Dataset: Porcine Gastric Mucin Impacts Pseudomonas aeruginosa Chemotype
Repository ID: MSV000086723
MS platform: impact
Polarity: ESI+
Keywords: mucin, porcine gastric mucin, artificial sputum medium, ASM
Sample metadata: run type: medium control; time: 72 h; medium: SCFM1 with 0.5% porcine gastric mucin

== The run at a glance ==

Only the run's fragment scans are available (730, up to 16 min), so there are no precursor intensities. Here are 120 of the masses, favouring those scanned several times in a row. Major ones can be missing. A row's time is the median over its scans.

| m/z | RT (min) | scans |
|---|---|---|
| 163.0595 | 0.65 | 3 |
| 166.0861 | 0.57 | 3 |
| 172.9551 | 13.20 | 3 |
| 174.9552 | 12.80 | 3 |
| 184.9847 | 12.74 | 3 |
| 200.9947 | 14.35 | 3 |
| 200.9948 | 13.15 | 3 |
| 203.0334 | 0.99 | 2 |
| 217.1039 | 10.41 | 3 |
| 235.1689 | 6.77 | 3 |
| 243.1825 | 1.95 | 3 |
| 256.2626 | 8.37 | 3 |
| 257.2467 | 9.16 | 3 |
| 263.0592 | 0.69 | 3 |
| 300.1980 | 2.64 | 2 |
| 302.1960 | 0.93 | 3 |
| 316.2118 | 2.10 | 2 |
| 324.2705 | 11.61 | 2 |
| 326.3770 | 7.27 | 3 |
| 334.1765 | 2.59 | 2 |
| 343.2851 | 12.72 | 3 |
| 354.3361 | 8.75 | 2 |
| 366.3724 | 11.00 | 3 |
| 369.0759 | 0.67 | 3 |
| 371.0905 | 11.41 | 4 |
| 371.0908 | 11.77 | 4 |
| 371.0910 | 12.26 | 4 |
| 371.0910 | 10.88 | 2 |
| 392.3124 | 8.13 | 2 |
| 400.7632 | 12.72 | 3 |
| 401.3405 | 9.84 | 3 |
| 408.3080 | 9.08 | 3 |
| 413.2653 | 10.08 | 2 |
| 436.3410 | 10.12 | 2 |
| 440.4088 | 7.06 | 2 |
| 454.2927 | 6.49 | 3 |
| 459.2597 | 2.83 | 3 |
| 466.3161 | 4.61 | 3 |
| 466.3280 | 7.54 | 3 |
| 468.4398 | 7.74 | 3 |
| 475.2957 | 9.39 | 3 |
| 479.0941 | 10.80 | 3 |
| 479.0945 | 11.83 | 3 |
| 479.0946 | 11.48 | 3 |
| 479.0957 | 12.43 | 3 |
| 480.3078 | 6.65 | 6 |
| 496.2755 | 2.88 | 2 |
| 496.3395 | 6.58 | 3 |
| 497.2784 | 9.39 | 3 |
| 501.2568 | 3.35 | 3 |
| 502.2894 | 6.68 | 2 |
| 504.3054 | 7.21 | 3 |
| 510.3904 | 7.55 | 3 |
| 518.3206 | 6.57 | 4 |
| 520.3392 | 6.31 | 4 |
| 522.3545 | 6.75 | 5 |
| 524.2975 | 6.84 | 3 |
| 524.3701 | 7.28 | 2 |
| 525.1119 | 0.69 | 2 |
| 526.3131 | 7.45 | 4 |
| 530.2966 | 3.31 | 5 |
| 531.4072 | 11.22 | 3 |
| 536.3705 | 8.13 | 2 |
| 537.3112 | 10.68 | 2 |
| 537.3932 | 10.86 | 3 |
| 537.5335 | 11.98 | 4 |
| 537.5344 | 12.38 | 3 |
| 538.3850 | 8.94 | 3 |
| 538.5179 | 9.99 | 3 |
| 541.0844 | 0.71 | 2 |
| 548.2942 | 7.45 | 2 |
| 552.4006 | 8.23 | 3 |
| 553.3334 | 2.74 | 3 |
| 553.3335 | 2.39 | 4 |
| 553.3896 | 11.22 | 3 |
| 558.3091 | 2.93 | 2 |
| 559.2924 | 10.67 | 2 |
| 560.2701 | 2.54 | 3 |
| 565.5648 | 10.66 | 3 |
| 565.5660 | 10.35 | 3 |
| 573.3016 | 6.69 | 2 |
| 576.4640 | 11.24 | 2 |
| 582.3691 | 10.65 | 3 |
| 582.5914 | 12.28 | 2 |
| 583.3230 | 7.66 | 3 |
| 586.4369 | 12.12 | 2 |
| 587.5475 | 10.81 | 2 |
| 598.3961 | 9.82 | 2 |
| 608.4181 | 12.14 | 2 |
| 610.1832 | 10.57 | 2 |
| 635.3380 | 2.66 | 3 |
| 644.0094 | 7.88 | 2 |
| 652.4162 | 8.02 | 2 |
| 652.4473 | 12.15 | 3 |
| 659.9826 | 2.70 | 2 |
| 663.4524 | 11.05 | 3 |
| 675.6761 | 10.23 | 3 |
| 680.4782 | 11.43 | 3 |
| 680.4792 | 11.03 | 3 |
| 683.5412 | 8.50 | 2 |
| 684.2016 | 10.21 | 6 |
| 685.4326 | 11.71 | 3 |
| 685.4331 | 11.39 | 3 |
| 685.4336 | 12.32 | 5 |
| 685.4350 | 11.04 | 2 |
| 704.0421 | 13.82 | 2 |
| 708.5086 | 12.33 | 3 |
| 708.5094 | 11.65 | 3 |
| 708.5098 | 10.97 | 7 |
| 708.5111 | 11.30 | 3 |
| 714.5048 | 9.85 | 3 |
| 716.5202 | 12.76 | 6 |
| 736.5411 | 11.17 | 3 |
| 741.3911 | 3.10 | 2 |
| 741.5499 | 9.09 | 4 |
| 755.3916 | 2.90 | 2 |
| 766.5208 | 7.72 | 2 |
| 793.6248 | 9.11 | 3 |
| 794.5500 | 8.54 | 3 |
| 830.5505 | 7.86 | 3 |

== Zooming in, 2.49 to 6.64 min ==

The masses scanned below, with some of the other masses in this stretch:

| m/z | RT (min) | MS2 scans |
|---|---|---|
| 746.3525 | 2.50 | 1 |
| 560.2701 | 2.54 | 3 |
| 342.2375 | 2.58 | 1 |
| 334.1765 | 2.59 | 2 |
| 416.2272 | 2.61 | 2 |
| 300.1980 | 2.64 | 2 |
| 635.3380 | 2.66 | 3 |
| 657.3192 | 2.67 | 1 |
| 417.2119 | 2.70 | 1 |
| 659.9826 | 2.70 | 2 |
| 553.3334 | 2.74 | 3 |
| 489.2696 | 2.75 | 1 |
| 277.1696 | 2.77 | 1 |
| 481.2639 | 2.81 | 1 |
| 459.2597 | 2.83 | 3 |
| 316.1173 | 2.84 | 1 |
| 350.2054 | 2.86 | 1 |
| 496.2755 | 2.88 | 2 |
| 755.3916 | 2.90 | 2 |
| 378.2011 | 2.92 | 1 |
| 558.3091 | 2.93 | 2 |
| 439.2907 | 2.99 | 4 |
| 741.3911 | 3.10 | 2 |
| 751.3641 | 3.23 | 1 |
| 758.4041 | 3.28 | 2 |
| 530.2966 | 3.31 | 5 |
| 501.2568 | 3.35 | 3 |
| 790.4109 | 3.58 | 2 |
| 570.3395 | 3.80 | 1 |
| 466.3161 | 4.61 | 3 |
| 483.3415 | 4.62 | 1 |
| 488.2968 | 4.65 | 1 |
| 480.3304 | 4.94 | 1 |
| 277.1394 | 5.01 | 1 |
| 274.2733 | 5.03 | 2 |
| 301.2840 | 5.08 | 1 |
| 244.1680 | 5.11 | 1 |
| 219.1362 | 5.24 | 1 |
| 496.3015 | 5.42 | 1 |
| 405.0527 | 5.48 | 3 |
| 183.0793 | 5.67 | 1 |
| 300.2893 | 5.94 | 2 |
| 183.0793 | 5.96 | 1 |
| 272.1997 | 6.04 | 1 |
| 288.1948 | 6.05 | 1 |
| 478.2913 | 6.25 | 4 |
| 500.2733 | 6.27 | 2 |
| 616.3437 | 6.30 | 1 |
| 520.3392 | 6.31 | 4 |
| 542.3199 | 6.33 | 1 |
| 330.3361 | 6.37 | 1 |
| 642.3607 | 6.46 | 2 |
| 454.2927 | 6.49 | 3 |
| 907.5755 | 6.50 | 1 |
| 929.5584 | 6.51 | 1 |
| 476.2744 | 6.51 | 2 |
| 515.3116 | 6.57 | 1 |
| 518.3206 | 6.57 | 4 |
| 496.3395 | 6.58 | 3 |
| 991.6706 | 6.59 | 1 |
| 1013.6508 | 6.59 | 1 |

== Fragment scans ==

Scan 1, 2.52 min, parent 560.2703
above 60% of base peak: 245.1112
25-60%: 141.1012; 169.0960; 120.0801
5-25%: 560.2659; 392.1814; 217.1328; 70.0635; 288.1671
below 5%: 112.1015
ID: Likely CC(N)C(=O)N1CCCC1C(=O)NC(Cc1ccccc1)C(=O)N1CCCC1C(=O)NC(CCC(=O)O)C(=O)O or a close isomer (C27H37N5O8, [M+H]+). (p = 0.73).
Annotated peaks:
  560.2659 C27H38N5O8+ (precursor)
  245.1112 C10H17N2O5+
  217.1328 C13H17N2O+
  169.0960 C8H13N2O2+
  141.1012 C7H13N2O+
  120.0801 C8H10N+

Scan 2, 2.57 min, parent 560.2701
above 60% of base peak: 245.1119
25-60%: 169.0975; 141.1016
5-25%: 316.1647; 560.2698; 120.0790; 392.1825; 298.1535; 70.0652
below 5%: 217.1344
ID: Likely CC(N)C(=O)N1CCCC1C(=O)NC(Cc1ccccc1)C(=O)N1CCCC1C(=O)NC(CCC(=O)O)C(=O)O or a close isomer (C27H37N5O8, [M+H]+). (p = 0.76). Likely class: Polypeptides.
Annotated peaks:
  560.2698 C27H38N5O8+ (precursor)
  392.1825 C24H26NO4+ loss of C3H12N4O4
  316.1647 C17H22N3O3+
  298.1535 C17H20N3O2+
  245.1119 C10H17N2O5+
  141.1016 C7H13N2O+
  70.0652 C4H8N+

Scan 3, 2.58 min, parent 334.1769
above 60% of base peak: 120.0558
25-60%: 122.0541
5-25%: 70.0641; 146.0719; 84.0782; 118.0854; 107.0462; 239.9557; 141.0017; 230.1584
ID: C16H29ClNO4+; most likely C16H28ClNO4 as [M+H]+. No structure assigned. A better scan would help confirm this. (p = 0.71).
Annotated peaks:
  146.0719 C7H13ClN+ loss of C9H16O4
  120.0558 C5H11ClN+
  118.0854 C5H12NO2+
  70.0641 C4H8N+
Ranked candidates for C16H28ClNO4 [M+H]+:
  CC1(C)CC(OC(=O)CCCC(=O)O)CC(C)(C)N1CCCl (in silico), p=0.10
  none of these, p=0.90

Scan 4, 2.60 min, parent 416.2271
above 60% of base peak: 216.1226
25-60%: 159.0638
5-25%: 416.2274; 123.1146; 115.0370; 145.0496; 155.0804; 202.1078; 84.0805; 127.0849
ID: C20H34NO8+; most likely C20H33NO8 as [M+H]+. No structure assigned. A better scan would help confirm this. (p = 0.76).
Annotated peaks:
  416.2274 C20H34NO8+ (precursor)
  216.1226 C10H18NO4+
  159.0638 C7H11O4+
  145.0496 C6H9O4+
  84.0805 C5H10N+
Ranked candidates for C20H33NO8 [M+H]+:
  COC(=O)CCC(=O)OCCN1C(C)(C)CC(OC(=O)CCC(=O)O)CC1(C)C (in silico), p=0.10
  none of these, p=0.90

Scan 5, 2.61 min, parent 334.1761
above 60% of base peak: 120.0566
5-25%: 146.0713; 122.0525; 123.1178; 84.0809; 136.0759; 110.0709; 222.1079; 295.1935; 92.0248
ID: Ion formula probably C16H29ClNO4+. A better scan would help confirm this. (p = 0.73).
Annotated peaks:
  146.0713 C7H13ClN+ loss of C9H16O4
  120.0566 C5H11ClN+
  92.0248 C3H7ClN+
  84.0809 C5H10N+

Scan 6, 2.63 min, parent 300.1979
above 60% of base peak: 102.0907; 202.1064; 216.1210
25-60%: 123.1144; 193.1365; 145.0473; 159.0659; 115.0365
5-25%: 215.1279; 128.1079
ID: No confident match or formula.

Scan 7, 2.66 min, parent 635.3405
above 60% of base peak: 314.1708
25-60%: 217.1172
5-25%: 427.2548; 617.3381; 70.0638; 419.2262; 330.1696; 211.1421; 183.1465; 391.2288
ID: C30H47N6O9+; most likely C30H46N6O9 as [M+H]+. No structure assigned. A better scan would help confirm this. (p = 0.88).
Annotated peaks:
  211.1421 C11H19N2O2+
  70.0638 C4H8N+
Ranked candidates for C30H46N6O9 [M+H]+:
  CC(C)CC(NC(=O)C1CCCN1C(=O)C1CCC(=O)N1)C(=O)N1CCCC1C(=O)N1CCCC1C(=O)NC(C(=O)O)C(C)O (in silico), p=0.11
  none of these, p=0.89

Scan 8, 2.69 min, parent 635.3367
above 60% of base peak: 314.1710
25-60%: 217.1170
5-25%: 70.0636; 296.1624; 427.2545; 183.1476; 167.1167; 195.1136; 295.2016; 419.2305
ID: Ion formula probably C30H47N6O9+. A better scan would help confirm this. (p = 0.73).
Annotated peaks:
  296.1624 C19H22NO2+
  217.1170 C9H17N2O4+
  183.1476 C10H19N2O+
  167.1167 C9H15N2O+

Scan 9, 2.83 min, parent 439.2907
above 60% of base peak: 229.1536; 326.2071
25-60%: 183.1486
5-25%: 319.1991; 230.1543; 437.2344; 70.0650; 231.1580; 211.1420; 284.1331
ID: C22H39N4O5+; most likely C22H38N4O5 as [M+H]+. No structure assigned. (p = 0.79).
Annotated peaks:
  319.1991 C18H27N2O3+ loss of C4H12N2O2
  229.1536 C11H21N2O3+
  211.1420 C11H19N2O2+
  183.1486 C10H19N2O+
  70.0650 C4H8N+
Ranked candidates for C22H38N4O5 [M+H]+:
  CC(C)CC(N)C(=O)N1CCCC1C(=O)N1CCCC1C(=O)NC(CC(C)C)C(=O)O, p=0.09
  CCC(C)C(N)C(=O)N1CCCC1C(=O)N1CCCC1C(=O)NC(C(=O)O)C(C)CC (in silico), p=0.05
  CCC(C)C(N)C(=O)N1CCCC1C(=O)N1CCCC1C(=O)NC(CC(C)C)C(=O)O (in silico), p=0.03
  none of these, p=0.83

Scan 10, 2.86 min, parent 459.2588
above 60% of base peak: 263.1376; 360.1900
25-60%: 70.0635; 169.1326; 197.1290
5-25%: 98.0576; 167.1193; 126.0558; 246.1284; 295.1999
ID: C24H35N4O5+; most likely C24H34N4O5 as [M+H]+. No structure assigned. (p = 0.80).
Annotated peaks:
  360.1900 C19H26N3O4+ loss of C5H9NO
  295.1999 C16H27N2O3+ loss of C8H8N2O2
  263.1376 C14H19N2O3+ loss of C10H16N2O2
  169.1326 C9H17N2O+
Ranked candidates for C24H34N4O5 [M+H]+:
  CC(C)C(N)C(=O)N1CCCC1C(=O)N1CCCC1C(=O)NC(Cc1ccccc1)C(=O)O (in silico), p=0.12
  CC(C)C(NC(=O)C1CCCN1)C(=O)N1CCCC1C(=O)NC(Cc1ccccc1)C(=O)O (in silico), p=0.04
  CC(C)C(N)C(=O)N1CCCC1C(=O)NC(Cc1ccccc1)C(=O)N1CCCC1C(=O)O (in silico), p=0.03
  none of these, p=0.81

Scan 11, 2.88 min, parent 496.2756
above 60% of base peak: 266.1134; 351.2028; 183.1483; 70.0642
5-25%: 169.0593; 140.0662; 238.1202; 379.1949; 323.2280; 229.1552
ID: C23H38N5O7+; most likely C23H37N5O7 as [M+H]+. No structure assigned. (p = 0.80). Likely class: Polypeptides. A better scan would help confirm this.
Annotated peaks:
  379.1949 C18H27N4O5+ loss of C5H11NO2
  323.2280 C13H31N4O5+ loss of C10H7NO2
  238.1202 C16H16NO+
  229.1552 C14H19N3+•
  183.1483 C10H19N2O+
  169.0593 C7H9N2O3+
  70.0642 C4H8N+
Ranked candidates for C23H37N5O7 [M+H]+:
  CCC(C)C(NC(=O)C1CCCN1C(=O)CNC(=O)C1CCC(=O)N1)C(=O)NC(C(=O)O)C(C)C (in silico), p=0.07
  CC(C)CC(NC(=O)C1CCCN1C(=O)CNC(=O)C1CCC(=O)N1)C(=O)NC(C(=O)O)C(C)C (in silico), p=0.05
  none of these, p=0.88

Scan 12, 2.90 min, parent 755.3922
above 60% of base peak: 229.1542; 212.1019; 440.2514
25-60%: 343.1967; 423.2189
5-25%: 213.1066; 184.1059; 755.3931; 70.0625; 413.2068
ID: C33H55N8O12+; most likely C33H54N8O12 as [M+H]+. No structure assigned. A better scan would help confirm this. (p = 0.82).
Annotated peaks:
  755.3931 C33H55N8O12+ (precursor)
  440.2514 C25H34N3O4+
  229.1542 C11H21N2O3+
  212.1019 C9H14N3O3+
  184.1059 C6H12N6O+•

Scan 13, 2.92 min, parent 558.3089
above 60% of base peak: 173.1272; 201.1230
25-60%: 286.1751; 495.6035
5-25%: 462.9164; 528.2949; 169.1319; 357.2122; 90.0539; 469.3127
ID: Mass differences fit CH2O to 528.2949. Fragments with one fitting formula: 90.0539 C3H8NO2+.

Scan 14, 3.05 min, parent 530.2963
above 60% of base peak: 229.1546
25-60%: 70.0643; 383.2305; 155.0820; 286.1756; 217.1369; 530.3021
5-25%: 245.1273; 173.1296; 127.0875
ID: Ion formula probably C27H40N5O6+.

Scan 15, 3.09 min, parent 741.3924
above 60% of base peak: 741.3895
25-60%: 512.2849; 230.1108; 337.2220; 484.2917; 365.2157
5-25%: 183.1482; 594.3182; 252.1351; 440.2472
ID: Ion formula probably C36H53N8O9+. (p = 0.59).
Annotated peaks:
  741.3895 C36H53N8O9+ (precursor)
  484.2917 C31H38N3O2+
  440.2472 C20H34N5O6+
  337.2220 C17H29N4O3+
  230.1108 C7H14N6O3+•
  183.1482 C10H19N2O+
Ranked candidates for C36H52N8O9 [M+H]+:
  CCC(C)C(NC(=O)C1CCCN1C(=O)CNC(=O)C1CCCN1C(=O)C(N)Cc1ccccc1)C(=O)N1CCCC1C(=O)NC(CC(N)=O)C(=O)O, p=0.40
  none of these, p=0.60

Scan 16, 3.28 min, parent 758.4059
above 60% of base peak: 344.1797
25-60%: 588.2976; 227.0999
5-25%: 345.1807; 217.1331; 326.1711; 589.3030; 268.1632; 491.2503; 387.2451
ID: C37H56N7O10+; most likely C37H55N7O10 as [M+H]+. No structure assigned. (p = 0.83). Likely class: Carboxylic acids and derivatives.
Annotated peaks:
  491.2503 C29H35N2O5+
  326.1711 C16H20N7O+
  268.1632 C13H22N3O3+
  227.0999 C8H13N5O3+•
  217.1331 C13H17N2O+
Ranked candidates for C37H55N7O10 [M+H]+:
  CC(NC(=O)C(N)C(C)C)C(=O)N1CCCC1C(=O)NC(Cc1ccccc1)C(=O)N1CCCC1C(=O)NC(CCC(=O)O)C(=O)NC(C(=O)O)C(C)C (in silico), p=0.22
  none of these, p=0.78

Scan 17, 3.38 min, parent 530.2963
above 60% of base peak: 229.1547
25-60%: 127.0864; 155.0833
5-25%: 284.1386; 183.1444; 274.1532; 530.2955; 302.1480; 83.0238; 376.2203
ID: C27H40N5O6+; most likely C27H39N5O6 as [M+H]+. No structure assigned. (p = 0.80).
Annotated peaks:
  530.2955 C27H40N5O6+ (precursor)
  376.2203 C20H30N3O4+ loss of C7H10N2O2
  302.1480 C16H20N3O3+
  284.1386 C16H18N3O2+
  274.1532 C15H20N3O2+
  229.1547 C14H19N3+•
  127.0864 C6H11N2O+
  83.0238 C3H3N2O+
Ranked candidates for C27H39N5O6 [M+H]+:
  CCC(C)C(NC(=O)C1CCCN1C(=O)C(Cc1ccccc1)NC(=O)C1CCCN1C(=O)CN)C(=O)O, p=0.28
  CC(C)CC(NC(=O)C1CCCN1C(=O)C(Cc1ccccc1)NC(=O)C1CCCN1C(=O)CN)C(=O)O, p=0.06
  CCC(C)C(NC(=O)C1CCCN1C(=O)CNC(=O)C1CCCN1C(=O)C(N)Cc1ccccc1)C(=O)O, p=0.04
  CCC(C)C(NC(=O)C1CCCN1C(=O)C(Cc1ccccc1)NC(=O)CNC(=O)C1CCCN1)C(=O)O (in silico), p=0.04
  none of these, p=0.58

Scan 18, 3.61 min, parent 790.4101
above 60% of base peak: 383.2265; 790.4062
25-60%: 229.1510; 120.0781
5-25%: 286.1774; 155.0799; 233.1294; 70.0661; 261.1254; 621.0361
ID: [M+H]+ of C41H55N7O9; a weak lead is CCC(C)C(NC(=O)C1CCCN1C(=O)CNC(=O)C1CCCN1C(=O)C(Cc1ccccc1)NC(=O)C1CCCN1C(=O)C(N)Cc1ccc(O)cc1)C(=O)O or something close to it. (p = 0.53).
Annotated peaks:
  790.4062 C41H56N7O9+ (precursor)
  286.1774 C18H24NO2+
  261.1254 C19H17O+
  155.0799 C7H11N2O2+

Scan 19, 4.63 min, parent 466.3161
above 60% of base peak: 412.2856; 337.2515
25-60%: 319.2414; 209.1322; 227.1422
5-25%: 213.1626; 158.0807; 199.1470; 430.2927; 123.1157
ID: Likely glycocholic acid, CC(CCC(=O)NCC(=O)O)C1CCC2C3C(O)CC4CC(O)CCC4(C)C3CC(O)C12C (C26H43NO6, [M+H]+). (p = 0.84). Likely class: Steroids and steroid derivatives.
Annotated peaks:
  430.2927 C26H40NO4+ loss of 2 H2O
  337.2515 C24H33O+
  319.2414 C24H31+
  227.1422 C16H19O+
  213.1626 C16H21+
  209.1322 C16H17+
  199.1470 C15H19+
  158.0807 C7H12NO3+ (*C(C)CCC(=O)NCC(=O)O)
  123.1157 C9H15+
Ranked candidates for C26H43NO6 [M+H]+:
  glycocholic acid, CC(CCC(=O)NCC(=O)O)C1CCC2C3C(O)CC4CC(O)CCC4(C)C3CC(O)C12C, p=0.84
  none of these, p=0.16

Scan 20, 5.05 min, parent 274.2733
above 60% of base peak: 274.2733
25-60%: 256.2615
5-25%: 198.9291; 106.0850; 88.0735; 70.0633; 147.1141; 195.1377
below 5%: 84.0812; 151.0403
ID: C16H36NO2+; most likely C16H35NO2 as [M+H]+. No structure assigned.

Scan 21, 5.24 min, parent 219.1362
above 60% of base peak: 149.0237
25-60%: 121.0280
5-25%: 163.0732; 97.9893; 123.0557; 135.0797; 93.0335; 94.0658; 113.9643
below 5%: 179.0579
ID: Mass differences fit C4H8 to 163.0732. Fragments with one fitting formula: 135.0797 C9H11O+, 93.0335 C6H5O+.

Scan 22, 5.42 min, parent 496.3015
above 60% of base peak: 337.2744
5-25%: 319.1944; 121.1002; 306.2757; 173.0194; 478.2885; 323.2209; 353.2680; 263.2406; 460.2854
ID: Ion formula C23H47NO8P+; adduct and structure open.

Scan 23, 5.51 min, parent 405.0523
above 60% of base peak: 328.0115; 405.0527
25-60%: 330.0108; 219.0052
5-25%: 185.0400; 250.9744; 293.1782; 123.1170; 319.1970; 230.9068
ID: C24H18ClS2+; most likely C24H18ClS2 as [M]+. No structure assigned. (p = 0.84).
Annotated peaks:
  405.0527 C24H18ClS2+ (precursor)
  328.0115 C18H13ClS2+•
  250.9744 C12H8ClS2+ loss of C12H10
  185.0400 C12H9S+
Ranked candidates for C24H18ClS2 [M]+:
  Clc1ccc(Sc2ccc([S+](c3ccccc3)c3ccccc3)cc2)cc1 (in silico), p=0.18
  (4-chlorophenyl)-phenyl-(4-phenylsulfanylphenyl)sulfanium, Clc1ccc([S+](c2ccccc2)c2ccc(Sc3ccccc3)cc2)cc1, p=0.08
  none of these, p=0.74

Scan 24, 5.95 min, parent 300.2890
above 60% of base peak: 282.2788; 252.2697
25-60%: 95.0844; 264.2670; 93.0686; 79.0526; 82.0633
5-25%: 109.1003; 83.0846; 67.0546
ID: C18H38NO2+; most likely C18H37NO2 as [M+H]+. No structure assigned. (p = 0.72).
Annotated peaks:
  282.2788 C18H36NO+ loss of H2O
  264.2670 C18H34N+ loss of 2 H2O
  109.1003 C8H13+
  95.0844 C7H11+
  93.0686 C7H9+
  83.0846 C6H11+
  67.0546 C5H7+

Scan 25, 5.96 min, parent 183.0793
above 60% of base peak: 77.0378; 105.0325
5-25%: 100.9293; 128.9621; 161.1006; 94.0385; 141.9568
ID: [M+H]+ of C13H10O; best candidate, uncertain: Benzophenone, O=C(c1ccccc1)c1ccccc1. (p = 0.52).
Annotated peaks:
  105.0325 C7H5O+ loss of C6H6
  77.0378 C6H5+ loss of C7H6O
Ranked candidates for C13H10O [M+H]+:
  Benzophenone, O=C(c1ccccc1)c1ccccc1, p=0.52
  none of these, p=0.48

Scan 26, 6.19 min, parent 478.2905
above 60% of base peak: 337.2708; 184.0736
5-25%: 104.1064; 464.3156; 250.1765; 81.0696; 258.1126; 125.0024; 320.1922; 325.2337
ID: Ion formula C23H45NO7P+; adduct and structure open. (p = 0.96). Likely class: Glycerophospholipids. A better scan would help confirm this.
Annotated peaks:
  337.2708 C21H37O3+ loss of C2H8NO4P
  325.2337 C19H33O4+ loss of C4H12NO3P
  104.1064 C5H14NO+
  81.0696 C6H9+

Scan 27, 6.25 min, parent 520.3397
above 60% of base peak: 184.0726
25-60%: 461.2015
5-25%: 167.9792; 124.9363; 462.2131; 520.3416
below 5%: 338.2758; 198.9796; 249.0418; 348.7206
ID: A weak lead: LPC 18:2, C26H50NO7P, [M+H]+. (p = 0.61).
Annotated peaks:
  520.3416 C26H51NO7P+ (precursor)
  184.0726 C5H15NO4P+

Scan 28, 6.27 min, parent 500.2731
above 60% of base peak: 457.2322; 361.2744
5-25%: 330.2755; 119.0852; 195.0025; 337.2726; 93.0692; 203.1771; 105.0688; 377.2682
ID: C23H44NNaO7P+; most likely C23H44NO7P as [M+Na]+. No structure assigned. (p = 0.94). Likely class: Glycerophospholipids.
Annotated peaks:
  457.2322 C21H39NaO7P+ loss of C2H5N
  337.2726 C21H37O3+ loss of C2H7NNaO4P
  203.1771 C15H23+
  195.0025 C3H9NaO6P+
  119.0852 C9H11+
  105.0688 C8H9+
  93.0692 C7H9+

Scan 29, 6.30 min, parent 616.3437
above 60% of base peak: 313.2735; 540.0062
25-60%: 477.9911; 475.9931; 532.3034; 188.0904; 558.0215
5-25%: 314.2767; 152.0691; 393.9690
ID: C27H55NO12P+; most likely C27H54NO12P as [M+H]+. No structure assigned.

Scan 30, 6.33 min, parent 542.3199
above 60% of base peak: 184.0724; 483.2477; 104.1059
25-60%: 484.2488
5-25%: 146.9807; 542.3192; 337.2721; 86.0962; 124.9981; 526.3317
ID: Appears at about the same time as scan 27, and together they fit one molecule, C26H50NO7P, as [M+H]+ there and [M+Na]+ here. That would make the ion C26H50NNaO7P+.
Annotated peaks:
  542.3192 C26H50NNaO7P+ (precursor)
  483.2477 C23H41NaO7P+ loss of C3H9N
  337.2721 C21H37O3+
  146.9807 C2H5NaO4P+
  104.1059 C5H14NO+
  86.0962 C5H12N+

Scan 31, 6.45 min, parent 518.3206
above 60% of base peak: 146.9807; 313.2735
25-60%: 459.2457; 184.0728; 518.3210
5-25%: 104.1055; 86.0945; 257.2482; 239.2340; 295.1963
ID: A weak lead: LPC 16:0, C24H50NO7P, [M+Na]+. (p = 0.68).
Annotated peaks:
  518.3210 C24H50NNaO7P+ (precursor)
  459.2457 C21H41NaO7P+ loss of C3H9N
  313.2735 C19H37O3+
  146.9807 C2H5NaO4P+
  104.1055 C5H14NO+

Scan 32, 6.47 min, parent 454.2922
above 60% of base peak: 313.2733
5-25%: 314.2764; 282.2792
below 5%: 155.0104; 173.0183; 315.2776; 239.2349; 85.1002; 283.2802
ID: Lipid: LPE 16:0 (C21H44NO7P, [M+H]+). The spectrum gives chain length, not branching or attachment site.
Annotated peaks:
  313.2733 C19H37O3+ loss of C2H8NO4P
  155.0104 C3H8O5P+

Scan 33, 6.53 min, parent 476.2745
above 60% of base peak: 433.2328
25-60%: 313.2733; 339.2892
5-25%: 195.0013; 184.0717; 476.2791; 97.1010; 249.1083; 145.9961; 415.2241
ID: Comes out with scan 32, and the two masses fit one molecule, C21H44NO7P, as [M+H]+ there and [M+Na]+ here. That would make the ion C21H44NNaO7P+.

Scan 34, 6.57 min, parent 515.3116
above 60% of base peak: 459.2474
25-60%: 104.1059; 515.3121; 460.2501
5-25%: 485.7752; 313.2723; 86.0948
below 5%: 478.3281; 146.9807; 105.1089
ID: Ranked ion formulas (unconfirmed): C29H43N2O6+ 0.13. Mass differences fit C4H8 to 459.2474. Fragments with one fitting formula: 104.1059 C5H14NO+. Often a marker: 104.1059 (choline); isomers are possible.

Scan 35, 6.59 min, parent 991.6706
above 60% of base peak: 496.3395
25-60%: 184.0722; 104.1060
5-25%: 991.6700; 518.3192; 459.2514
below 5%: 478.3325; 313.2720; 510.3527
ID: Appears at about the same time as scan 31, and the two masses fit one molecule, C24H50NO7P, as [M+Na]+ there and [2M+H]+ here. The ion is then C48H101N2O14P2+.
Annotated peaks:
  991.6700 C48H101N2O14P2+ (precursor)
  184.0722 C5H15NO4P+
  104.1060 C5H14NO+

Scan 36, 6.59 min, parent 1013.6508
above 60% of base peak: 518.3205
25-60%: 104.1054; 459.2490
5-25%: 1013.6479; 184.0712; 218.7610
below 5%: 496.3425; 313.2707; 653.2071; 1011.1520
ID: Appears at about the same time as scan 31, and together they fit one molecule, C24H50NO7P, as [M+Na]+ there and [2M+Na]+ here. So this ion is probably C48H100N2NaO14P2+.
Annotated peaks:
  1013.6479 C48H100N2NaO14P2+ (precursor)
  104.1054 C5H14NO+

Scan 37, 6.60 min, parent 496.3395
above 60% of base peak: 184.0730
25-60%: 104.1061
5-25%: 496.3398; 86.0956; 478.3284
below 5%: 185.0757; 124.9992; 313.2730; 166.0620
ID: Appears at about the same time as scan 31, and the two masses fit one molecule, C24H50NO7P, as [M+Na]+ there and [M+H]+ here. Lipid: LPC 16:0 (C24H50NO7P, [M+H]+).
Annotated peaks:
  496.3398 C24H51NO7P+ (precursor)
  478.3284 C24H49NO6P+ loss of H2O
  313.2730 C19H37O3+ loss of C5H14NO4P
  184.0730 C5H15NO4P+
  124.9992 C2H6O4P+
  104.1061 C5H14NO+
  86.0956 C5H12N+

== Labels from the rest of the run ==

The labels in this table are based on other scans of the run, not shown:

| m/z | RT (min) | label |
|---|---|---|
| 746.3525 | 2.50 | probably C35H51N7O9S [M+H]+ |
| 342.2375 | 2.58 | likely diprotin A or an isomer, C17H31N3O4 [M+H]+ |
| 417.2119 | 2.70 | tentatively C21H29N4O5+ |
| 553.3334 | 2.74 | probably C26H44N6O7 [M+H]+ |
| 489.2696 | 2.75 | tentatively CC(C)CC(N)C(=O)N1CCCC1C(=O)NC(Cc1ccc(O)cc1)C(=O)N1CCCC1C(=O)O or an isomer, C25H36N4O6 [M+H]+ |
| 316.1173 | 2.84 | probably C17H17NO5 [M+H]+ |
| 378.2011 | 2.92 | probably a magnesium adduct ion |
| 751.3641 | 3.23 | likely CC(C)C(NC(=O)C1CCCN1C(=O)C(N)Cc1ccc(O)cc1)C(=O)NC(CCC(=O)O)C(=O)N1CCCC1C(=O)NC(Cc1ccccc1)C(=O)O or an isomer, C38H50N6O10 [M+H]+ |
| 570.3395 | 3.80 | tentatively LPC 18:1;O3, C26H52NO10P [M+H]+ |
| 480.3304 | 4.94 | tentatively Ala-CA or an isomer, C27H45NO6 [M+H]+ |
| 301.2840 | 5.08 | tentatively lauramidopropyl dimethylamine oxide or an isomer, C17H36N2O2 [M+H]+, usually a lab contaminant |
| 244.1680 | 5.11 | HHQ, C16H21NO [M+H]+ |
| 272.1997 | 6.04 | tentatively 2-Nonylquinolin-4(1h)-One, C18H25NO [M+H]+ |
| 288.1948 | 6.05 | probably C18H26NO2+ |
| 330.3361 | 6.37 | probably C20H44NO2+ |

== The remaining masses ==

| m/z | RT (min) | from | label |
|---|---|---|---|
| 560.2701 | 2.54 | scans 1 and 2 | likely CC(N)C(=O)N1CCCC1C(=O)NC(Cc1ccccc1)C(=O)N1CCCC1C(=O)NC(CCC(=O)O)C(=O)O or an isomer, C27H37N5O8 [M+H]+ |
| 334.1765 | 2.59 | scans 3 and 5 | probably C16H28ClNO4 [M+H]+ |
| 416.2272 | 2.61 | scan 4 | probably C20H33NO8 [M+H]+ |
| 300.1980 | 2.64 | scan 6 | unassigned |
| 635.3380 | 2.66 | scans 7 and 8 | probably C30H46N6O9 [M+H]+ |
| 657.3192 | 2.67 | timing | probably [M+Na]+ of the molecule that gives 635.3380 (C30H46N6O9) |
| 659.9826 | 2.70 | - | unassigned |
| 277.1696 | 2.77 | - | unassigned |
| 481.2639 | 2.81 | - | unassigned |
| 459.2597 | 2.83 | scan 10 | probably C24H34N4O5 [M+H]+ |
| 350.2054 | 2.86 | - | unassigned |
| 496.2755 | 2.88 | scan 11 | probably C23H37N5O7 [M+H]+ |
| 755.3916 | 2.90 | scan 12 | probably C33H54N8O12 [M+H]+ |
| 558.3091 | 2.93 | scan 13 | unassigned |
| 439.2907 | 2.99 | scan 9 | probably C22H38N4O5 [M+H]+ |
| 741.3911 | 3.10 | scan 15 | tentatively C36H53N8O9+ |
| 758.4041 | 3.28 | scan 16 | probably C37H55N7O10 [M+H]+ |
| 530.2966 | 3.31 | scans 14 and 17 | probably C27H39N5O6 [M+H]+ |
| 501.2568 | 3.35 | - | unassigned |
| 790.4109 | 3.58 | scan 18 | tentatively CCC(C)C(NC(=O)C1CCCN1C(=O)CNC(=O)C1CCCN1C(=O)C(Cc1ccccc1)NC(=O)C1CCCN1C(=O)C(N)Cc1ccc(O)cc1)C(=O)O or an isomer, C41H55N7O9 [M+H]+ |
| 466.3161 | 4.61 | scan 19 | likely glycocholic acid, C26H43NO6 [M+H]+ |
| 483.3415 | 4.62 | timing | probably [M+NH4]+ of the molecule that gives 466.3161 (likely glycocholic acid) |
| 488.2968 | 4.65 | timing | probably [M+Na]+ of the molecule that gives 466.3161 (likely glycocholic acid) |
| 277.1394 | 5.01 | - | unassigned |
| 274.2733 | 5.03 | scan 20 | probably C16H35NO2 [M+H]+ |
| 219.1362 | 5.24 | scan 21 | unassigned |
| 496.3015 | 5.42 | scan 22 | probably C23H47NO8P+ |
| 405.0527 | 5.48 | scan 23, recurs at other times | probably C24H18ClS2 [M]+ (perhaps background, or a peak's tail) |
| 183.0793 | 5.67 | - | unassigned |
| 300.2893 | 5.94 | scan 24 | probably C18H37NO2 [M+H]+ |
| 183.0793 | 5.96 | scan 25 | tentatively Benzophenone, C13H10O [M+H]+, usually a lab contaminant |
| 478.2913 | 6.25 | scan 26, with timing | probably [M+H]+ of the molecule that gives 500.2733 (C23H44NO7P) |
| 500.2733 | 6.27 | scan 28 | probably C23H44NO7P [M+Na]+ |
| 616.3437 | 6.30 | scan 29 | probably C27H54NO12P [M+H]+ |
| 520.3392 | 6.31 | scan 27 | tentatively LPC 18:2, C26H50NO7P [M+H]+ |
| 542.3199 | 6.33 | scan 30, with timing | probably [M+Na]+ of the molecule that gives 520.3392 (tentatively LPC 18:2) |
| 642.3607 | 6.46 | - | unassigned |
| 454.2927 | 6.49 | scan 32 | LPE 16:0, C21H44NO7P [M+H]+ |
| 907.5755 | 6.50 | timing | probably [2M+H]+ of the molecule that gives 454.2927 (LPE 16:0) |
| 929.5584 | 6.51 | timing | probably [2M+Na]+ of the molecule that gives 454.2927 (LPE 16:0) |
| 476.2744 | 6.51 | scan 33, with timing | probably [M+Na]+ of the molecule that gives 454.2927 (LPE 16:0) |
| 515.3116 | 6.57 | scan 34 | unassigned |
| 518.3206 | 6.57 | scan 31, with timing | probably [M+Na]+ of the molecule that gives 496.3395 (LPC 16:0) |
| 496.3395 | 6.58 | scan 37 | LPC 16:0, C24H50NO7P [M+H]+ |
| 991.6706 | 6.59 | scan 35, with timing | probably [2M+H]+ of the molecule that gives 496.3395 (LPC 16:0) |
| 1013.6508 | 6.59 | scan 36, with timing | probably [2M+Na]+ of the molecule that gives 496.3395 (LPC 16:0) |

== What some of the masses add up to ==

- At 2.66 min, 2 masses probably come from one molecule, C30H46N6O9: 635.3380 [M+H]+ and 657.3192 [M+Na]+.
- At 4.61 min, 3 masses probably come from one molecule, likely glycocholic acid (C26H43NO6): 466.3161 [M+H]+, 488.2968 [M+Na]+ and 483.3415 [M+NH4]+.
- At 6.27 min, 2 masses probably come from one molecule, C23H44NO7P: 500.2733 [M+Na]+ and 478.2913 [M+H]+.
- At 6.31 min, 2 masses probably come from one molecule, tentatively LPC 18:2 (C26H50NO7P): 520.3392 [M+H]+ and 542.3199 [M+Na]+.
- At 6.49 min, 4 masses probably come from one molecule, LPE 16:0 (C21H44NO7P): 454.2927 [M+H]+, 476.2744 [M+Na]+, 907.5755 [2M+H]+ and 929.5584 [2M+Na]+.
- At 6.58 min, 4 masses probably come from one molecule, LPC 16:0 (C24H50NO7P): 496.3395 [M+H]+, 518.3206 [M+Na]+, 991.6706 [2M+H]+ and 1013.6508 [2M+Na]+.